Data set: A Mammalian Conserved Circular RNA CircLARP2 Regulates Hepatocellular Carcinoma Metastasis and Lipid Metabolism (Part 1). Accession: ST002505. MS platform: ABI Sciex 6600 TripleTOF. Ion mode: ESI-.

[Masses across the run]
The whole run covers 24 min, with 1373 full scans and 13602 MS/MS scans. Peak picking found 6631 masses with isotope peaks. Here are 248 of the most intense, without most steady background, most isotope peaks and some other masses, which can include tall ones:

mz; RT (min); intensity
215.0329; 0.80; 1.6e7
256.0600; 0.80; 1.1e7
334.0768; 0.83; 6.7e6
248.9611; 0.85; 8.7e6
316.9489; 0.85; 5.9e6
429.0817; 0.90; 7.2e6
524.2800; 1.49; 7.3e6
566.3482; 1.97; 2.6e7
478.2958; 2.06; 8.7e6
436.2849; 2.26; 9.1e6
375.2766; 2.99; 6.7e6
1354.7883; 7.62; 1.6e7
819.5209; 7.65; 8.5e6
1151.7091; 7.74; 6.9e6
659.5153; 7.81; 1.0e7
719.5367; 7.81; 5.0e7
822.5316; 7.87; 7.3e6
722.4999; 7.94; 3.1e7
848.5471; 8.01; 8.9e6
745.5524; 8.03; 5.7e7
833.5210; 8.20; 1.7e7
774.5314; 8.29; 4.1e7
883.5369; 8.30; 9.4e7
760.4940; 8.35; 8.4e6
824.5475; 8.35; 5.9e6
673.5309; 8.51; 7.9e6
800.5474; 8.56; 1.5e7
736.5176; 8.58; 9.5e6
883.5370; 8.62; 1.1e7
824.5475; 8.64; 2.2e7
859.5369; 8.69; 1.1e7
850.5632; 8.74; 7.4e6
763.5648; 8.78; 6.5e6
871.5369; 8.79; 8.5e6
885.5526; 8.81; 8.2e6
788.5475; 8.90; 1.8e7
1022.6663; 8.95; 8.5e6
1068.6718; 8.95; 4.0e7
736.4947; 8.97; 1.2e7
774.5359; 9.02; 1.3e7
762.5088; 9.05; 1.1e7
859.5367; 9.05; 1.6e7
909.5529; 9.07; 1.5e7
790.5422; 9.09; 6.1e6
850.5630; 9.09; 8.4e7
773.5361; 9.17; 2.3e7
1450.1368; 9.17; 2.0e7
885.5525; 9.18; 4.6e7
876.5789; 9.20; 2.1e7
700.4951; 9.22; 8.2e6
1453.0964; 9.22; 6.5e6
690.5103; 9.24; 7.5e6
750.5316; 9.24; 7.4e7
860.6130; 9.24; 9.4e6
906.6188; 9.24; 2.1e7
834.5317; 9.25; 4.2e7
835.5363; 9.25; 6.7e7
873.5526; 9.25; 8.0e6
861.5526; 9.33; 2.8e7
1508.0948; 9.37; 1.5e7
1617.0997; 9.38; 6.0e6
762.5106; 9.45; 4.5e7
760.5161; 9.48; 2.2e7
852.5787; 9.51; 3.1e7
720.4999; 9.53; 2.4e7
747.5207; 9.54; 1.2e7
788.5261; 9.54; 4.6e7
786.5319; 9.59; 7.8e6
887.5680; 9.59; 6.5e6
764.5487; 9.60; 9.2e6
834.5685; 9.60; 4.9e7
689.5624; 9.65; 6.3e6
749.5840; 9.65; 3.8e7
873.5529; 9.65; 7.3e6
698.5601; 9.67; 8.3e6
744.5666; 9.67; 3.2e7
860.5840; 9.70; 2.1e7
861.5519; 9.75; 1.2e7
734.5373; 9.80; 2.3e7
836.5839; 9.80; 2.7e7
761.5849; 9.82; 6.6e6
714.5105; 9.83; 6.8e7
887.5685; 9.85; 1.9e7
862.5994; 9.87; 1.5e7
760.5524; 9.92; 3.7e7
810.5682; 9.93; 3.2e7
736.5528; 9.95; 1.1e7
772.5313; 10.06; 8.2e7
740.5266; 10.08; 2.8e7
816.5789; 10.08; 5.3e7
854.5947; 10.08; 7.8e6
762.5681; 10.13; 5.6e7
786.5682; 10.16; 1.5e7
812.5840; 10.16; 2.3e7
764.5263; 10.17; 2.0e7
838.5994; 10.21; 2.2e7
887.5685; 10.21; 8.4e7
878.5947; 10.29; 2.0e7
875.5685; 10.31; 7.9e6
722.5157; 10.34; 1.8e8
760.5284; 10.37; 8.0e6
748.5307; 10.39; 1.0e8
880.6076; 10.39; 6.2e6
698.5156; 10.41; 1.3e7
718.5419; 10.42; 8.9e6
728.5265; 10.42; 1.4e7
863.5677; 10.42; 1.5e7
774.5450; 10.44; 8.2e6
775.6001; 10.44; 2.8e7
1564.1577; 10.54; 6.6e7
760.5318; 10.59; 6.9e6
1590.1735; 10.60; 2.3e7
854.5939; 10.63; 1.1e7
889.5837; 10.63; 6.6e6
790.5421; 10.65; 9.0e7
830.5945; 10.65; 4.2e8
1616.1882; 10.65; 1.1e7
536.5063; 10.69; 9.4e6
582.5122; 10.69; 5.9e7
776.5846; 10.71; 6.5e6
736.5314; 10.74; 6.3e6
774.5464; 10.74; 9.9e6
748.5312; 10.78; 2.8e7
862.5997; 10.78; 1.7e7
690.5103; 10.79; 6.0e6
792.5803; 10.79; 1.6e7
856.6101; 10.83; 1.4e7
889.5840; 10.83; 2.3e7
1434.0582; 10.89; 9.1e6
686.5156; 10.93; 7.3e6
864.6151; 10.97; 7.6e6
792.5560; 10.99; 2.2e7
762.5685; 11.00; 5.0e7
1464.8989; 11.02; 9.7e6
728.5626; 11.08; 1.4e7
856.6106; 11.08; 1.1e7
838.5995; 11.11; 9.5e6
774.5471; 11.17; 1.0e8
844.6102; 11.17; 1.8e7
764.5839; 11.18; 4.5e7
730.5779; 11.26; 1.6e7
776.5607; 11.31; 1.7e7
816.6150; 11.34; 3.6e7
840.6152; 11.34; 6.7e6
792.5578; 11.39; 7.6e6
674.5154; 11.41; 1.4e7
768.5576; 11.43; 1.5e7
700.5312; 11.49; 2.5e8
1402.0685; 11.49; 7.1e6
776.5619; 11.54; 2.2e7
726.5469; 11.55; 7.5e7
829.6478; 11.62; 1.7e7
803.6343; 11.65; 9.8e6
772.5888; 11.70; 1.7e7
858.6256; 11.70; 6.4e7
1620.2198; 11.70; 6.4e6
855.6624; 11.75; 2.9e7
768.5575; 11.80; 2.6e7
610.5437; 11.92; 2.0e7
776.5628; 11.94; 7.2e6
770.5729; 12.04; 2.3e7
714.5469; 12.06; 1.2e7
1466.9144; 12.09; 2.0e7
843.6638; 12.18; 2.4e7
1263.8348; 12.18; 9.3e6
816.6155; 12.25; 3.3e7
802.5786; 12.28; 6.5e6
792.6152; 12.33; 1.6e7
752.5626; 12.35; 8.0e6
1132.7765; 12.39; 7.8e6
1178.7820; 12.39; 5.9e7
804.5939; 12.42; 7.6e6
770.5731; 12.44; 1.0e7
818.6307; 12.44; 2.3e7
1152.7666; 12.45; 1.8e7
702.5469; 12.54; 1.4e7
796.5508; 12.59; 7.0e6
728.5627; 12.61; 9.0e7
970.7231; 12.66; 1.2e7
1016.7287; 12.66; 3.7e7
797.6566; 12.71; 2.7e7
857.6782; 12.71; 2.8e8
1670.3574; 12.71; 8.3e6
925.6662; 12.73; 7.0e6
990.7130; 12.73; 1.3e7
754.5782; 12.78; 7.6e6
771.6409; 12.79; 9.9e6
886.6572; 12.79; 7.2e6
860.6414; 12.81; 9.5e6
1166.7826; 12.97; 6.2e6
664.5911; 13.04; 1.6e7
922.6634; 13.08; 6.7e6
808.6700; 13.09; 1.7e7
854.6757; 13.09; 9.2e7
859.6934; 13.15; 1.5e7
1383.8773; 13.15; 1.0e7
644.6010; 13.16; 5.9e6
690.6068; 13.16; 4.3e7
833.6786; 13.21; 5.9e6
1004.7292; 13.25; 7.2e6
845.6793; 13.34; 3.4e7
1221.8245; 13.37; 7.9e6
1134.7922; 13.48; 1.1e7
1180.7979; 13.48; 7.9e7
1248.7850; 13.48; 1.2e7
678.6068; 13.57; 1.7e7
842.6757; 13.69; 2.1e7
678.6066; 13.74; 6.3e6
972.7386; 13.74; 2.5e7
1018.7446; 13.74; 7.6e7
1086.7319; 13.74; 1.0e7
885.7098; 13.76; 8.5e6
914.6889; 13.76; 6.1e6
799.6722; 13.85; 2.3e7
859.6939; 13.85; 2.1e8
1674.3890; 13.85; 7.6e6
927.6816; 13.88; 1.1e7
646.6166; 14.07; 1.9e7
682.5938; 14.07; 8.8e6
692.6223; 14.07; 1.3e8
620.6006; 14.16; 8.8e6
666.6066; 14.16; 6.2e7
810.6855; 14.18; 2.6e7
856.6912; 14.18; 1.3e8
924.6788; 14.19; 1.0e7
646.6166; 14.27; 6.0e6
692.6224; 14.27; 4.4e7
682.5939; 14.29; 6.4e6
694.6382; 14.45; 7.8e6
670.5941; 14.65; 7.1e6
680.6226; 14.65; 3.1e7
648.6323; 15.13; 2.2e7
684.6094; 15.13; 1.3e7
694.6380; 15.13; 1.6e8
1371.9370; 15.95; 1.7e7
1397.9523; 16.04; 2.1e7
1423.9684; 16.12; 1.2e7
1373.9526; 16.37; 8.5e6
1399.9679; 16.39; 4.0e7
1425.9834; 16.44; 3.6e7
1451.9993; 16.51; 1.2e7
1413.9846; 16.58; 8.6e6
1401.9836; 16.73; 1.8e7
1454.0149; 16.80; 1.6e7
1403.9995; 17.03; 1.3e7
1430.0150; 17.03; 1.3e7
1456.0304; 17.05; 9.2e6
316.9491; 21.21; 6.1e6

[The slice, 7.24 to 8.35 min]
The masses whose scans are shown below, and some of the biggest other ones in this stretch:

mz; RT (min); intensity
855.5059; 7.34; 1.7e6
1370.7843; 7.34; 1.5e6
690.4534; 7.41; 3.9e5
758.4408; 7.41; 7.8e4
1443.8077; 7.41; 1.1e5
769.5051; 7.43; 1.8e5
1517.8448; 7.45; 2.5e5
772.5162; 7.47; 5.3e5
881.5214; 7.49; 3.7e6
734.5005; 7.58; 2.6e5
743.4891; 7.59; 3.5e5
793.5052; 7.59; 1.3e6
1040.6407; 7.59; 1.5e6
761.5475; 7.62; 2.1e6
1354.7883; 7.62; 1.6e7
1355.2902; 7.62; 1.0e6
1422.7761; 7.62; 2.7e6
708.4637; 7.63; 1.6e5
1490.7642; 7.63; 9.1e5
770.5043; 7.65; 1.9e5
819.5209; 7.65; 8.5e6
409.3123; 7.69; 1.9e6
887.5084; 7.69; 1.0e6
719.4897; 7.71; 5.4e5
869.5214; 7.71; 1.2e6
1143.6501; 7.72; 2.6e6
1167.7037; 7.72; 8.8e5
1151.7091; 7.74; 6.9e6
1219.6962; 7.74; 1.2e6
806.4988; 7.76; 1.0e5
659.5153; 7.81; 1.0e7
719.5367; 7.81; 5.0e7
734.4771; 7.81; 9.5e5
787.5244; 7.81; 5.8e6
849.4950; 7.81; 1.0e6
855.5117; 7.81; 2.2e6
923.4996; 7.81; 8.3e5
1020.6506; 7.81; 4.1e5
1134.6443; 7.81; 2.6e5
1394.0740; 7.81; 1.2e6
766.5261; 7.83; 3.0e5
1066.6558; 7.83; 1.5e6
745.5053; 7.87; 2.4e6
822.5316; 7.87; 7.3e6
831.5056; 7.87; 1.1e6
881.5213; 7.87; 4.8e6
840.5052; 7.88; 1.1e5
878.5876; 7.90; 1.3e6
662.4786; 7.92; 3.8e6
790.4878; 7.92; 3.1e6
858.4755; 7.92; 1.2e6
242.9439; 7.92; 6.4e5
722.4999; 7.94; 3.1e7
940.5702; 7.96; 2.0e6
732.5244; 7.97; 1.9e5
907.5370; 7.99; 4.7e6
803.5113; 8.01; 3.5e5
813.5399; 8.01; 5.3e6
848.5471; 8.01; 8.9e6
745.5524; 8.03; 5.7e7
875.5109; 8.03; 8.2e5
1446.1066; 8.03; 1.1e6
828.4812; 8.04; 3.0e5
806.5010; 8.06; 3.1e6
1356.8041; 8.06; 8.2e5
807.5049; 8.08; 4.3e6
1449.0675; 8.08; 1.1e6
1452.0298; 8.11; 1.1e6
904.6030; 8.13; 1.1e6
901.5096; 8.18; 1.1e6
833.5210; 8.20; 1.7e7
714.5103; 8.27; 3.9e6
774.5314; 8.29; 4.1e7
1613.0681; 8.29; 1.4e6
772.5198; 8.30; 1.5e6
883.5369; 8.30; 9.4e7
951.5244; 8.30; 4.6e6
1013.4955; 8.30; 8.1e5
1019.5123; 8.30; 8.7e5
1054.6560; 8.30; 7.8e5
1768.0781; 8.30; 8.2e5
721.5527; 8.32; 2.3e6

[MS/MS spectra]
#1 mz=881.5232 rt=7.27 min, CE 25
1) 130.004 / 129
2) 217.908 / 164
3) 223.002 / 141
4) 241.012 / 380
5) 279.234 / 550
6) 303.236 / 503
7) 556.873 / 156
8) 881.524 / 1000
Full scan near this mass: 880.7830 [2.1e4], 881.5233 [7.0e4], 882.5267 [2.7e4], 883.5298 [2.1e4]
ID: Likely formula C47H79O13P ([M-H]-, ion C47H78O13P-). Likely class: Glycerophospholipids.
Assigned peaks:
  881.524 = C47H78O13P- precursor
  279.234 = C18H31O2-
  241.012 = C6H10O8P-
  223.002 = C6H8O7P-

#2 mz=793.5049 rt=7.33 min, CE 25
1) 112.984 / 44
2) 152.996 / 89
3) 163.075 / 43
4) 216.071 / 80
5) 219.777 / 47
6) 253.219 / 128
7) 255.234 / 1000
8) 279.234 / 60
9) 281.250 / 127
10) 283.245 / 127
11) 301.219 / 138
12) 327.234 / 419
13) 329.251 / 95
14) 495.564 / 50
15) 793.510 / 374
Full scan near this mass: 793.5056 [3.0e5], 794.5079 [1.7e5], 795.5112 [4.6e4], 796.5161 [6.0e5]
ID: [M-H]- of PG 16:0_22:6, C44H75O10P (rule-based lipid annotation).
Assigned peaks:
  793.510 = C44H74O10P- precursor
  327.234 = C22H31O2-
  301.219 = C20H29O2-
  283.245 = C21H31-
  281.250 = C18H33O2-
  279.234 = C18H31O2-
  255.234 = C16H31O2-
  152.996 = C3H6O5P-

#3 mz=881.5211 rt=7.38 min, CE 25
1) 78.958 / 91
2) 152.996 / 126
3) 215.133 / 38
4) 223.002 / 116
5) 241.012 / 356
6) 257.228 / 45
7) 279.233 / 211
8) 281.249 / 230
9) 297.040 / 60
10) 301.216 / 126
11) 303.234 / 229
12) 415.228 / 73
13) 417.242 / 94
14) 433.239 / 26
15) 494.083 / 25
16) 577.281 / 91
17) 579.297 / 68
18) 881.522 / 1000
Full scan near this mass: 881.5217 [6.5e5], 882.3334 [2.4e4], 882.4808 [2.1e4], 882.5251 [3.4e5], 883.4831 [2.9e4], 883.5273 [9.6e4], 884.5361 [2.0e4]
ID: PI 18:2_20:4, C47H79O13P, [M-H]-; phosphatidylinositol by its class-specific fragments. Double-bond positions are not determined.
Assigned peaks:
  881.522 = C47H78O13P- precursor
  579.297 = C27H48O11P-
  577.281 = C27H46O11P-
  433.239 = C28H33O4-
  417.242 = C21H38O6P-
  303.234 = C20H31O2-
  297.040 = C9H14O9P-
  281.249 = C18H33O2-
  279.233 = C18H31O2-
  257.228 = C19H29-
  241.012 = C6H10O8P-
  223.002 = C6H8O7P-
  152.996 = C3H6O5P-

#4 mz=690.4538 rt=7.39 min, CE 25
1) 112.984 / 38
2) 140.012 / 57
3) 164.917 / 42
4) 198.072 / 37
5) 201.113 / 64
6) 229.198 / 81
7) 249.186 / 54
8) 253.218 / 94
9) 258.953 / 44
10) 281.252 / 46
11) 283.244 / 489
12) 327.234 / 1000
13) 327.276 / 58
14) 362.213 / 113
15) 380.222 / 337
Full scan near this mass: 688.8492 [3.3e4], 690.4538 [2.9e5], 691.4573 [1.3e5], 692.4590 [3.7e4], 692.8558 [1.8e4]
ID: A weak lead: PE O-34:7, C39H66NO7P, [M-H]-.
Assigned peaks:
  380.222 = C17H35NO6P-
  362.213 = C24H28NO2-
  327.234 = C22H31O2-
  283.244 = C21H31-
  253.218 = C16H29O2-
  249.186 = C16H25O2-
  201.113 = C10H17O4-
  140.012 = C2H7NO4P-

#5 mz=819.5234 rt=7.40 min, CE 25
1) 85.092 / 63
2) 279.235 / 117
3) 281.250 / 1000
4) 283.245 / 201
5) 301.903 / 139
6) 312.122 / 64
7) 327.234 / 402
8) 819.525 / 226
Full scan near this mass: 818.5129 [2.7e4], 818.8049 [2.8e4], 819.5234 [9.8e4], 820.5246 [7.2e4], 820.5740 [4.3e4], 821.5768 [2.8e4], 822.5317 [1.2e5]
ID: Composition C46H76O10P-; not identified further. Likely class: Glycerophospholipids.
Assigned peaks:
  819.525 = C46H76O10P- precursor
  327.234 = C22H31O2-
  283.245 = C21H31-
  281.250 = C18H33O2-
  279.235 = C18H31O2-

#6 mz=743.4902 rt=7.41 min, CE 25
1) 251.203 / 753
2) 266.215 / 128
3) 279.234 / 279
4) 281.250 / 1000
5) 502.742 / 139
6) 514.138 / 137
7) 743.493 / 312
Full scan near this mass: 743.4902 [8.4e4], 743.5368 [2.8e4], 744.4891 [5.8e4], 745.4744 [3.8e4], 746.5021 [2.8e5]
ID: Likely formula C40H73O10P ([M-H]-, ion C40H72O10P-). Likely class: Glycerophospholipids.
Assigned peaks:
  743.493 = C40H72O10P- precursor
  281.250 = C18H33O2-
  279.234 = C18H31O2-
  251.203 = C16H27O2-

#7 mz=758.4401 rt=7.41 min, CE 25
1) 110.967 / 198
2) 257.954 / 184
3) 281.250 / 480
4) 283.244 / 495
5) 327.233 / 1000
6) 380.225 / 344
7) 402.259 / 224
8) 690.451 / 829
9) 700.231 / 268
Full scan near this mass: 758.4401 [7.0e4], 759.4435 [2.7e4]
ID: Elutes with scan 4, and the two masses fit one molecule, C39H66NO7P, as [M-H]- there and [M-H+HCOONa]- here. A weak lead: PE O-34:7, C39H66NO7P, [M-H+HCOONa]-. Another ion of the same compound would help confirm this.
Assigned peaks:
  380.225 = C24H30NO3-
  327.233 = C22H31O2-
  283.244 = C21H31-
  281.250 = C18H33O2-

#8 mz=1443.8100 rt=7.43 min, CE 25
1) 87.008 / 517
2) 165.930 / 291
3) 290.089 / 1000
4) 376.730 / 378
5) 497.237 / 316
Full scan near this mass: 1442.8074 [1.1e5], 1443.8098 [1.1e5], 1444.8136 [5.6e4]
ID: Tentatively GD3 d20:1/14:0, CCCCCCCCCCCCCCCC=CC(O)C(COC1OC(CO)C(OC2OC(CO)C(O)C(OC3(C(=O)O)CC(O)C(NC(C)=O)C(C(O)C(CO)OC4(C(=O)O)CC(O)C(NC(C)=O)C(C(O)C(O)CO)O4)O3)C2O)C(O)C1O)NC(=O)CCCCCCCCCCCCC or a related isomer (C68H121N3O29, [M-H]-). Likely class: Sphingolipids. What was isolated is the M+1 isotope of that ion.

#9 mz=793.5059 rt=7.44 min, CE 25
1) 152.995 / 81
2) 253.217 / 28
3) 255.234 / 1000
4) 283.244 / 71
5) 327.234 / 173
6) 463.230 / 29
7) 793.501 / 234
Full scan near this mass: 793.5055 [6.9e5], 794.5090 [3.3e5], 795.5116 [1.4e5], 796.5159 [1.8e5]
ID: [M-H]- of PG 16:0_22:6, C44H75O10P (rule-based lipid annotation).
Assigned peaks:
  793.501 = C44H74O10P- precursor
  327.234 = C22H31O2-
  283.244 = C21H31-
  255.234 = C16H31O2-
  152.995 = C3H6O5P-

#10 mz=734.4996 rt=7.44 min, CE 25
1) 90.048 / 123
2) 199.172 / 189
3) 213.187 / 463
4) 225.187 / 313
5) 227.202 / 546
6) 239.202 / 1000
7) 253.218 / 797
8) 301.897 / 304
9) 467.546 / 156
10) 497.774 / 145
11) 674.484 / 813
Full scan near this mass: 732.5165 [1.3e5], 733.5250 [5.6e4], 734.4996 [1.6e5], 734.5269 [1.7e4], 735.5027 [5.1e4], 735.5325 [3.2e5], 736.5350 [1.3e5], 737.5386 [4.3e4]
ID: Lipid PC 29:1 (C37H72NO8P, [M+HCOO]-); chains and positions are not fixed.
Assigned peaks:
  253.218 = C16H29O2-
  239.202 = C15H27O2-
  227.202 = C14H27O2-
  225.187 = C14H25O2-
  213.187 = C13H25O2-
  199.172 = C12H23O2-

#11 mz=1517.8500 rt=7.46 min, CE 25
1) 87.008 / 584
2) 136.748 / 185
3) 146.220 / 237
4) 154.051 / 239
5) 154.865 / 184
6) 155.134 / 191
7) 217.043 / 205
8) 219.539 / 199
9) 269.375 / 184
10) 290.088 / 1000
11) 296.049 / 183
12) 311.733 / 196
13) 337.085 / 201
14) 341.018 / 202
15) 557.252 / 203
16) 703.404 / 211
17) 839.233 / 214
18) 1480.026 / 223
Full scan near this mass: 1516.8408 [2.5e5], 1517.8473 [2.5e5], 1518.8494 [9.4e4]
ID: Ion formula probably C71H126N3O31-. What was isolated is the M+1 isotope of that ion.

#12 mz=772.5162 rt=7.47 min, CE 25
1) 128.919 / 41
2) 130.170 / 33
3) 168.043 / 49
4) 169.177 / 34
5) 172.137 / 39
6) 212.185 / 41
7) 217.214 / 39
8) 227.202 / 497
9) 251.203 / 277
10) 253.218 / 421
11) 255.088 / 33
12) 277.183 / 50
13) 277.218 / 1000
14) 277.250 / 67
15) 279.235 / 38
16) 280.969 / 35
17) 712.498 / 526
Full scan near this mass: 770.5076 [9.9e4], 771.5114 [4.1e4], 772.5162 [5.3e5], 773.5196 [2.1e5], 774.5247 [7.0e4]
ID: Level 3: PC 32:3 | C40H74NO8P | [M+HCOO]-.
Assigned peaks:
  277.218 = C18H29O2-
  253.218 = C16H29O2-
  251.203 = C16H27O2-
  227.202 = C14H27O2-
  168.043 = C4H11NO4P-

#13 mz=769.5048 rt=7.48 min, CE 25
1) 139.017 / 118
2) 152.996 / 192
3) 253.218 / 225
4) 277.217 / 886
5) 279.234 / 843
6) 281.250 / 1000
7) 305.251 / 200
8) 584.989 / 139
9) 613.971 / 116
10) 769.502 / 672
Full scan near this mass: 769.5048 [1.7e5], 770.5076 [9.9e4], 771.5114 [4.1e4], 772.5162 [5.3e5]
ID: PG 36:4, C42H75O10P, [M-H]-; phosphatidylglycerol (or its isomer BMP) by its class-specific fragments.
Assigned peaks:
  769.502 = C42H74O10P- precursor
  281.250 = C18H33O2-
  279.234 = C18H31O2-
  277.217 = C18H29O2-
  253.218 = C16H29O2-
  152.996 = C3H6O5P-
  139.017 = C3H8O4P-

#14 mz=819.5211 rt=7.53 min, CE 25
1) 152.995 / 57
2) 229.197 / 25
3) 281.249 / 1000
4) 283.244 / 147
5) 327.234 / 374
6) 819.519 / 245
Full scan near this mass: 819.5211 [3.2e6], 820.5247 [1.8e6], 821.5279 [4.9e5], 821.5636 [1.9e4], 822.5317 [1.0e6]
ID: phosphatidylglycerol (or its isomer BMP); PG 18:1_22:6; C46H77O10P; [M-H]-.
Assigned peaks:
  819.519 = C46H76O10P- precursor
  327.234 = C22H31O2-
  283.244 = C21H31-
  281.249 = C18H33O2-
  152.995 = C3H6O5P-

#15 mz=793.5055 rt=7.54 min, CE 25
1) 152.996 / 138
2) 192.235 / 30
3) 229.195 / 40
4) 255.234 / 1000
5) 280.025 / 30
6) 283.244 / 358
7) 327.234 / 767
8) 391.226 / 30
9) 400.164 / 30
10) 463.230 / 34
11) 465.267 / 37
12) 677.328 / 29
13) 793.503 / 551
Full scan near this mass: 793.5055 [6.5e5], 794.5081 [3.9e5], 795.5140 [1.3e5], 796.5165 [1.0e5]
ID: [M-H]- of PG 16:0_22:6, C44H75O10P (rule-based lipid annotation). Chain lengths come from the fragments; sn-positions and double-bond positions are open.
Assigned peaks:
  793.503 = C44H74O10P- precursor
  327.234 = C22H31O2-
  283.244 = C21H31-
  255.234 = C16H31O2-
  152.996 = C3H6O5P-

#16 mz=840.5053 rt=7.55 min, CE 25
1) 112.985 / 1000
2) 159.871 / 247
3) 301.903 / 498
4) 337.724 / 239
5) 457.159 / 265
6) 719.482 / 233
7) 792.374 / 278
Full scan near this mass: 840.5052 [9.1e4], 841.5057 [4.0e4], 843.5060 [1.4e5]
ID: Ion formula probably C44H75NO12P-. Another ion of the same compound would help confirm this. Much of the strong signal is not assigned to this ion.

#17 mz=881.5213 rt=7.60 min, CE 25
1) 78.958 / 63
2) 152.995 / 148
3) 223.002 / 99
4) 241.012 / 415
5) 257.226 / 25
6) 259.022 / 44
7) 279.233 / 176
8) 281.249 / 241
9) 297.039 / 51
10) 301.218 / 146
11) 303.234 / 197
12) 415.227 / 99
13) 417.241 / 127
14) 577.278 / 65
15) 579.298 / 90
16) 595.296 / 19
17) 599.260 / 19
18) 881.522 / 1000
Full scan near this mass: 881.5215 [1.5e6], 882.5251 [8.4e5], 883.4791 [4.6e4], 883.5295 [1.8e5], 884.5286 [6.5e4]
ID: Lipid: PI 38:6 (C47H79O13P, [M-H]-).
Assigned peaks:
  881.522 = C47H78O13P- precursor
  415.227 = C21H36O6P-
  303.234 = C20H31O2-
  301.218 = C20H29O2-
  297.039 = C9H14O9P-
  281.249 = C18H33O2-
  279.233 = C18H31O2-
  259.022 = C6H12O9P-
  241.012 = C6H10O8P-
  223.002 = C6H8O7P-
  152.995 = C3H6O5P-

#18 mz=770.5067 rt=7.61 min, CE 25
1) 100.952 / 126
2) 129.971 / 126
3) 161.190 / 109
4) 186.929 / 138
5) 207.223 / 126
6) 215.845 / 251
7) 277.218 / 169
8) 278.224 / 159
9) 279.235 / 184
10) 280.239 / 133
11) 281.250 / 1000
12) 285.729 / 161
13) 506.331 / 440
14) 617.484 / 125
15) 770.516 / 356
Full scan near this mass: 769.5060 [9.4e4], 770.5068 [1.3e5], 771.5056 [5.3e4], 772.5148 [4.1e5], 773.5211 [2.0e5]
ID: Ion formula probably C42H74O10P-. What was isolated is the M+1 isotope of that ion.

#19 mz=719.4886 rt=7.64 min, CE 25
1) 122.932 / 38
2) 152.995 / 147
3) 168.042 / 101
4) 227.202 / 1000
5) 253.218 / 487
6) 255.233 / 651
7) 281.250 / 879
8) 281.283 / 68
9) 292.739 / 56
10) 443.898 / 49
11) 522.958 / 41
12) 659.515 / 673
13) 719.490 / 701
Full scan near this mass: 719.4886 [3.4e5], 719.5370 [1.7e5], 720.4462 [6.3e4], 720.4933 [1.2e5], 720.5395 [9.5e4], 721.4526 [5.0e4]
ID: PG 32:1, C38H73O10P, [M-H]-; phosphatidylglycerol (or its isomer BMP) by its class-specific fragments.
Assigned peaks:
  719.490 = C38H72O10P- precursor
  281.250 = C18H33O2-
  255.233 = C16H31O2-
  253.218 = C16H29O2-
  227.202 = C14H27O2-
  152.995 = C3H6O5P-

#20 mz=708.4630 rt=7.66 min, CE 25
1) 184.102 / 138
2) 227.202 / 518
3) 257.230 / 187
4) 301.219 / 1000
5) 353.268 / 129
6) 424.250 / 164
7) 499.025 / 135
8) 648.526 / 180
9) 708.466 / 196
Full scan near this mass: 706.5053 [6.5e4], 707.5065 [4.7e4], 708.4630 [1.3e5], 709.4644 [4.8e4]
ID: Composition C39H67NO8P-; not identified further.

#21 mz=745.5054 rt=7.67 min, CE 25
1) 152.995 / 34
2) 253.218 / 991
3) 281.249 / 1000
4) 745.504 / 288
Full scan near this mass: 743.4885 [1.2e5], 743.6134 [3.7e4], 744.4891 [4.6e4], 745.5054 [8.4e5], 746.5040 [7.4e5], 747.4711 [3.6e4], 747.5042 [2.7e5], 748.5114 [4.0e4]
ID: PG 16:1_18:1, C40H75O10P, [M-H]-; phosphatidylglycerol (or its isomer BMP) by its class-specific fragments.
Assigned peaks:
  745.504 = C40H74O10P- precursor
  281.249 = C18H33O2-
  253.218 = C16H29O2-

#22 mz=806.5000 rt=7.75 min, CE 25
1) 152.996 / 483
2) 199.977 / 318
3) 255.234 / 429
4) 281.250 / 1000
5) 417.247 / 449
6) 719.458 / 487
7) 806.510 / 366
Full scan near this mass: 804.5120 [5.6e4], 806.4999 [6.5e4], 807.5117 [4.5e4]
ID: Likely formula C44H74NO10P ([M-H]-, ion C44H73NO10P-). Likely class: Glycerophospholipids.
Assigned peaks:
  417.247 = C31H31N-•
  281.250 = C18H33O2-
  255.234 = C16H31O2-
  152.996 = C3H6O5P-

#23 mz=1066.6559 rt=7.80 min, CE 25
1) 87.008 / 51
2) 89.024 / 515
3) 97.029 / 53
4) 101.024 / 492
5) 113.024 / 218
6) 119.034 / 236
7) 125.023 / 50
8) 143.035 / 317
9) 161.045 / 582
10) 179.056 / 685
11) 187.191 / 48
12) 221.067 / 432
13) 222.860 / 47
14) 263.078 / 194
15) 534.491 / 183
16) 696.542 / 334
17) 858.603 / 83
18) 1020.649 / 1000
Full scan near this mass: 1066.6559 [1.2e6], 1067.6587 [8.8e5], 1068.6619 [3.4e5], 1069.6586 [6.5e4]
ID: Ion formula probably C53H96NO20-. Another ion of the same compound would help confirm this.
Assigned peaks:
  1020.649 = C52H94NO18- loss of CH2O2
  696.542 = C40H74NO8-
  263.078 = C10H15O8-
  221.067 = C8H13O7-
  179.056 = C6H11O6-
  161.045 = C6H9O5-
  143.035 = C6H7O4-
  113.024 = C5H5O3-

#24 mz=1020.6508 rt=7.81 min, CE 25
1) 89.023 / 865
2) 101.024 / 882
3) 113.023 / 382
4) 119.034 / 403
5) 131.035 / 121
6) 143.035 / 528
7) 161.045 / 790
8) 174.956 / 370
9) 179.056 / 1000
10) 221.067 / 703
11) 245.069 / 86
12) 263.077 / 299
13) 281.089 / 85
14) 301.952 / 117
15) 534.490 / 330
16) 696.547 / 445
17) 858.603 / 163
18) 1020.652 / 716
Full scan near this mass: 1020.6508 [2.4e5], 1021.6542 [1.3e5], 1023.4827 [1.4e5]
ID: Elutes with scan 23, and together they fit one molecule, C52H95NO18, as [M+HCOO]- there and [M-H]- here. Tentatively iGb3Cer d18:1/16:1, CCCCCCCCCC=CCCCCC(=O)NC(COC1OC(CO)C(OC2OC(CO)C(O)C(OC3OC(CO)C(O)C(O)C3O)C2O)C(O)C1O)C(O)C=CCCCCCCCCCCCCC or a related isomer (C52H95NO18, [M-H]-). Likely class: Sphingolipids.
Assigned peaks:
  1020.652 = C52H94NO18- precursor
  281.089 = C10H17O9-
  263.077 = C10H15O8-
  221.067 = C8H13O7-
  179.056 = C6H11O6-
  161.045 = C6H9O5-
  143.035 = C6H7O4-
  131.035 = C5H7O4-
  119.034 = C4H7O4-

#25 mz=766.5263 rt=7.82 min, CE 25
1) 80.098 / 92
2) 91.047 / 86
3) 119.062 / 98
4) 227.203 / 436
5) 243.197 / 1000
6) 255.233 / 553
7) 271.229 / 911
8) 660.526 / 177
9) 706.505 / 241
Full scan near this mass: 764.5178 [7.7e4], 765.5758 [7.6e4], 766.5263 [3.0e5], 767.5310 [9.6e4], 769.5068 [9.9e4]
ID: Neutral losses: C2H4O2 to 706.505.

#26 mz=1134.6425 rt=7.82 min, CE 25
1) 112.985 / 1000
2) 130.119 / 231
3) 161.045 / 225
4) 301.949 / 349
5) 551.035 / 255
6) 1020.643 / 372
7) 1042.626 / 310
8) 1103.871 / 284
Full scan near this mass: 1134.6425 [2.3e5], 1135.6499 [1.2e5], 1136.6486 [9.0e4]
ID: Elutes with scan 24, and together they fit one molecule, C52H95NO18, as [M-H]- there and [M+CF3COO]- here. So this ion is probably C54H95F3NO20-.

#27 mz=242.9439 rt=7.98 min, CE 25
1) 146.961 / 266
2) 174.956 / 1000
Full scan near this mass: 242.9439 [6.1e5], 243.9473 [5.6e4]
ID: Reads as inorganic or metal-containing ion. A better scan would help confirm this.

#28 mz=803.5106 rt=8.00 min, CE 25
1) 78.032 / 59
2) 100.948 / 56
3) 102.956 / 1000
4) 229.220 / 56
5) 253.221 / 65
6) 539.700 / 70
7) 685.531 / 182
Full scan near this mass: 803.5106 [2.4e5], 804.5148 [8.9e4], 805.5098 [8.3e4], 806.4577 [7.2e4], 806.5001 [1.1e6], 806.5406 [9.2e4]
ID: Ion formula probably C40H78ClN2NaO8P-. Another ion of the same compound would help confirm this.
Assigned peaks:
  102.956 = HNaO3P-
  78.032 = C3H5NNa-

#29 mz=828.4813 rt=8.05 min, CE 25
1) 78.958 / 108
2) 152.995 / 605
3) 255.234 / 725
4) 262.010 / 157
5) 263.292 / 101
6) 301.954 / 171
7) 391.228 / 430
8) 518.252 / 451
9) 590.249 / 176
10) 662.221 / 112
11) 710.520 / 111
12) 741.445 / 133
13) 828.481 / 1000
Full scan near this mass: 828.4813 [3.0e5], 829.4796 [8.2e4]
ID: A weak lead: PS 38:6, C44H74NO10P, [M+Na-2H]-. Another ion of the same compound would help confirm this.
Assigned peaks:
  828.481 = C44H72NNaO10P- precursor
  518.252 = C22H42NNaO9P-
  391.228 = C26H31O3-
  262.010 = C6H10NNaO7P-
  255.234 = C16H31O2-
  152.995 = CH7NaO5P-
  78.958 = O3P-

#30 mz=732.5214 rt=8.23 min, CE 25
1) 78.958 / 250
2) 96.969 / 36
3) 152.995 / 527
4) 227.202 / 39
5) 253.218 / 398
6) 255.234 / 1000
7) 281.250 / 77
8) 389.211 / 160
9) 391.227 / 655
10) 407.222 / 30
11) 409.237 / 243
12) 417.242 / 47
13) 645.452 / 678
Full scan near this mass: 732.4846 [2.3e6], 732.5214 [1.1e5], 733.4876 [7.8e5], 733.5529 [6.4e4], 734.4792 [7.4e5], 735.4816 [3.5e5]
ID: Ion formula probably C39H75NO9P-. The spectrum may be mixed.
Assigned peaks:
  645.452 = C35H66O8P- loss of C4H9NO
  417.242 = C21H38O6P-
  409.237 = C19H38O7P-
  391.227 = C19H36O6P-
  389.211 = C19H34O6P-
  281.250 = C18H33O2-
  255.234 = C16H31O2-
  253.218 = C16H29O2-
  152.995 = C3H6O5P-

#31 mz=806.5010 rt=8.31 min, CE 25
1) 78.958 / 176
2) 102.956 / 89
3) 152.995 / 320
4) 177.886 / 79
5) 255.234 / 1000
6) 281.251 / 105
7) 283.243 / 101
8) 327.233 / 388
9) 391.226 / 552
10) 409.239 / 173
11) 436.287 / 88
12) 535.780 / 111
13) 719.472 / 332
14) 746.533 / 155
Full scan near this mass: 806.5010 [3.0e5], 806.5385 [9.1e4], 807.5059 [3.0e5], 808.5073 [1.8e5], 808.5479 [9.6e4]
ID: This mass peaks at the same time as that of scan 29, and the two masses fit one molecule, C44H74NO10P, as [M+Na-2H]- there and [M-H]- here. Lipid PS 16:0_22:6 (C44H74NO10P, [M-H]-), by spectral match. Belongs to phosphatidylserine.
Assigned peaks:
  391.226 = C19H36O6P-
  327.233 = C22H31O2-
  283.243 = C21H31-
  255.234 = C16H31O2-
  152.995 = C3H6O5P-
  78.958 = O3P-

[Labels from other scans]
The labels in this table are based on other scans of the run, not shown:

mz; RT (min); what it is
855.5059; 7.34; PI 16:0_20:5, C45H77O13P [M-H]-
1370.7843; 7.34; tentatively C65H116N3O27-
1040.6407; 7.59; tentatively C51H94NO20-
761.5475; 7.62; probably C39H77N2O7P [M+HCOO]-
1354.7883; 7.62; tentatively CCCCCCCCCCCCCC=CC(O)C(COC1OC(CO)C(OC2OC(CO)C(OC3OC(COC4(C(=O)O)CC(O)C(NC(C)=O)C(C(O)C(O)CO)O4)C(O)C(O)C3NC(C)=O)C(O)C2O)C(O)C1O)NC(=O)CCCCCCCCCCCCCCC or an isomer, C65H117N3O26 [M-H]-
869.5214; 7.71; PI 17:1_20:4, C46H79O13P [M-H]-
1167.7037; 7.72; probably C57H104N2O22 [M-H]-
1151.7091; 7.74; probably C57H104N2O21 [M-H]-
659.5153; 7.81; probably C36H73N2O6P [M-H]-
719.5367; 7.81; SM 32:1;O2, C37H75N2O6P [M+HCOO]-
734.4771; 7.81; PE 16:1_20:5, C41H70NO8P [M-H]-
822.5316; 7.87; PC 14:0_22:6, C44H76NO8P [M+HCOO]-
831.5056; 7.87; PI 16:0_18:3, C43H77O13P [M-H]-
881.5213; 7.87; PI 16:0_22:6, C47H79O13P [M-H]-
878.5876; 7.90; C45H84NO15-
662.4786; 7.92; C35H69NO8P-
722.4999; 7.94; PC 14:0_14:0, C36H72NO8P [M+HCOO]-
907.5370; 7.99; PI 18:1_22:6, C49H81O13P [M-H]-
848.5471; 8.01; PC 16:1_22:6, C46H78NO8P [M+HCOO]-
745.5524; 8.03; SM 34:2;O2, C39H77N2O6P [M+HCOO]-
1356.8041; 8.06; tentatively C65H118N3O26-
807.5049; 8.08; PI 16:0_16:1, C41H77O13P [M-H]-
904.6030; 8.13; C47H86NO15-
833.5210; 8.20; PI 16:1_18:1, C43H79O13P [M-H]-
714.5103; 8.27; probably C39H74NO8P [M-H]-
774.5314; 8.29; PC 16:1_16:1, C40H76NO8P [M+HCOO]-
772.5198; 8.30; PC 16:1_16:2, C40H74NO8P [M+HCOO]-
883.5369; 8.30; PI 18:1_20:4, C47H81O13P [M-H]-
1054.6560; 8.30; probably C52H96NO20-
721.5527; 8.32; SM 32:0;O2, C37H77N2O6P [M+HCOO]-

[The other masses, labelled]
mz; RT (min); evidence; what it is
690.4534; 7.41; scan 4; tentatively PE O-34:7, C39H66NO7P [M-H]-
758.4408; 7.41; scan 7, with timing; probably [M-H+HCOONa]- of the molecule that gives 690.4534 (tentatively PE O-34:7)
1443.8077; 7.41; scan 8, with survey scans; probably an isotope peak of 1442.8042
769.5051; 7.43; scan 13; PG 36:4 or its isomer BMP, C42H75O10P [M-H]-
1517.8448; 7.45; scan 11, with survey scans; probably an isotope peak of 1516.8428
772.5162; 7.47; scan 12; PC 32:3, C40H74NO8P [M+HCOO]-
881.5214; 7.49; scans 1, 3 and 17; PI 18:2_20:4, C47H79O13P [M-H]-
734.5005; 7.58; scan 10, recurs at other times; PC 29:1, C37H72NO8P [M+HCOO]- (perhaps background, or a peak's tail)
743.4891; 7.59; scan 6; probably C40H73O10P [M-H]-
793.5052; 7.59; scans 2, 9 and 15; PG 16:0_22:6 or its isomer BMP, C44H75O10P [M-H]-
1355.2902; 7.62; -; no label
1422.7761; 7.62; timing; probably [M-H+HCOONa]- of the molecule that gives 1354.7883 (C65H117N3O26)
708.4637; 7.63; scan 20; probably C39H67NO8P-
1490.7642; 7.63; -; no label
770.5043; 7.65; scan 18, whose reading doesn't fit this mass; no label
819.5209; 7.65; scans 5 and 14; PG 18:1_22:6 or its isomer BMP, C46H77O10P [M-H]-
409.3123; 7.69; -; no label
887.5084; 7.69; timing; probably [M-H+HCOONa]- of the molecule that gives 819.5209 (PG 18:1_22:6 or its isomer BMP)
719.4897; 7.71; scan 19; PG 32:1 or its isomer BMP, C38H73O10P [M-H]-
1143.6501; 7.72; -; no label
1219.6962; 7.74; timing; probably [M-H+HCOONa]- of the molecule that gives 1151.7091 (C57H104N2O21)
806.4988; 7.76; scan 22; probably C44H74NO10P [M-H]-
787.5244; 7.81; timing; probably [M+HCOO+HCOONa]- of the molecule that gives 719.5367 (SM 32:1;O2)
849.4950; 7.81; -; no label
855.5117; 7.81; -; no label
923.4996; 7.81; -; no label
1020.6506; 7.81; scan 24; tentatively iGb3Cer d18:1/16:1 or an isomer, C52H95NO18 [M-H]-
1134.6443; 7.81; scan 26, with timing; probably [M+CF3COO]- of the molecule that gives 1020.6506 (tentatively iGb3Cer d18:1/16:1 or an isomer)
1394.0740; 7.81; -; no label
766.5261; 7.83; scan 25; no label
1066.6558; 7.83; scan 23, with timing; probably [M+HCOO]- of the molecule that gives 1020.6506 (tentatively iGb3Cer d18:1/16:1 or an isomer)
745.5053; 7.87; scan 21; PG 16:1_18:1 or its isomer BMP, C40H75O10P [M-H]-
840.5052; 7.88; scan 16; tentatively C44H75NO12P- (the spectrum may be mixed)
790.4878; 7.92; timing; probably [M+HCOO+HCOONa]- of the molecule that gives 722.4999 (PC 14:0_14:0)
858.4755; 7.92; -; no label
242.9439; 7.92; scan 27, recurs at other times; probably an inorganic or metal-containing ion (perhaps background, or a peak's tail)
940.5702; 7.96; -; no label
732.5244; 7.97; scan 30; tentatively C39H75NO9P- (the spectrum may be mixed)
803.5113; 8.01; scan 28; tentatively C40H78ClN2NaO8P-
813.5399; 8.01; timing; probably [M+HCOO+HCOONa]- of the molecule that gives 745.5524 (SM 34:2;O2)
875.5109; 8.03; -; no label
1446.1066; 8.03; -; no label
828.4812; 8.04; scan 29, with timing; probably [M+Na-2H]- of the molecule that gives 806.5010 (putatively PS 16:0_22:6)
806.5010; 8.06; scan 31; putatively PS 16:0_22:6, C44H74NO10P [M-H]-
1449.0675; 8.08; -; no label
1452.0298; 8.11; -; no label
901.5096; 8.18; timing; probably [M-H+HCOONa]- of the molecule that gives 833.5210 (PI 16:1_18:1)
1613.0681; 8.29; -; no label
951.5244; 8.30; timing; probably [M-H+HCOONa]- of the molecule that gives 883.5369 (PI 18:1_20:4)
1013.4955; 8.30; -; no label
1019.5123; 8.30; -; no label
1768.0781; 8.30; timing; probably [2M-H]- of the molecule that gives 883.5369 (PI 18:1_20:4)

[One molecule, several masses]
- At 7.41 min, 2 masses probably come from one molecule, tentatively PE O-34:7 (C39H66NO7P): 690.4534 [M-H]- and 758.4408 [M-H+HCOONa]-.
- At 7.62 min, 2 masses probably come from one molecule, tentatively CCCCCCCCCCCCCC=CC(O)C(COC1OC(CO)C(OC2OC(CO)C(OC3OC(COC4(C(=O)O)CC(O)C(NC(C)=O)C(C(O)C(O)CO)O4)C(O)C(O)C3NC(C)=O)C(O)C2O)C(O)C1O)NC(=O)CCCCCCCCCCCCCCC or an isomer (C65H117N3O26): 1354.7883 [M-H]- and 1422.7761 [M-H+HCOONa]-.
- At 7.65 min, 2 masses probably come from one molecule, PG 18:1_22:6 or its isomer BMP (C46H77O10P): 819.5209 [M-H]- and 887.5084 [M-H+HCOONa]-.
- At 7.74 min, 2 masses probably come from one molecule, C57H104N2O21: 1151.7091 [M-H]- and 1219.6962 [M-H+HCOONa]-.
- At 7.81 min, 2 masses probably come from one molecule, SM 32:1;O2 (C37H75N2O6P): 719.5367 [M+HCOO]- and 787.5244 [M+HCOO+HCOONa]-.
- At 7.81 min, 3 masses probably come from one molecule, tentatively iGb3Cer d18:1/16:1 or an isomer (C52H95NO18): 1020.6506 [M-H]-, 1066.6558 [M+HCOO]- and 1134.6443 [M+CF3COO]-.
- At 7.94 min, 2 masses probably come from one molecule, PC 14:0_14:0 (C36H72NO8P): 722.4999 [M+HCOO]- and 790.4878 [M+HCOO+HCOONa]-.
- At 8.03 min, 2 masses probably come from one molecule, SM 34:2;O2 (C39H77N2O6P): 745.5524 [M+HCOO]- and 813.5399 [M+HCOO+HCOONa]-.
- At 8.06 min, 2 masses probably come from one molecule, putatively PS 16:0_22:6 (C44H74NO10P): 806.5010 [M-H]- and 828.4812 [M+Na-2H]-.
- At 8.20 min, 2 masses probably come from one molecule, PI 16:1_18:1 (C43H79O13P): 833.5210 [M-H]- and 901.5096 [M-H+HCOONa]-.
- At 8.30 min, 3 masses probably come from one molecule, PI 18:1_20:4 (C47H81O13P): 883.5369 [M-H]-, 951.5244 [M-H+HCOONa]- and 1768.0781 [2M-H]-.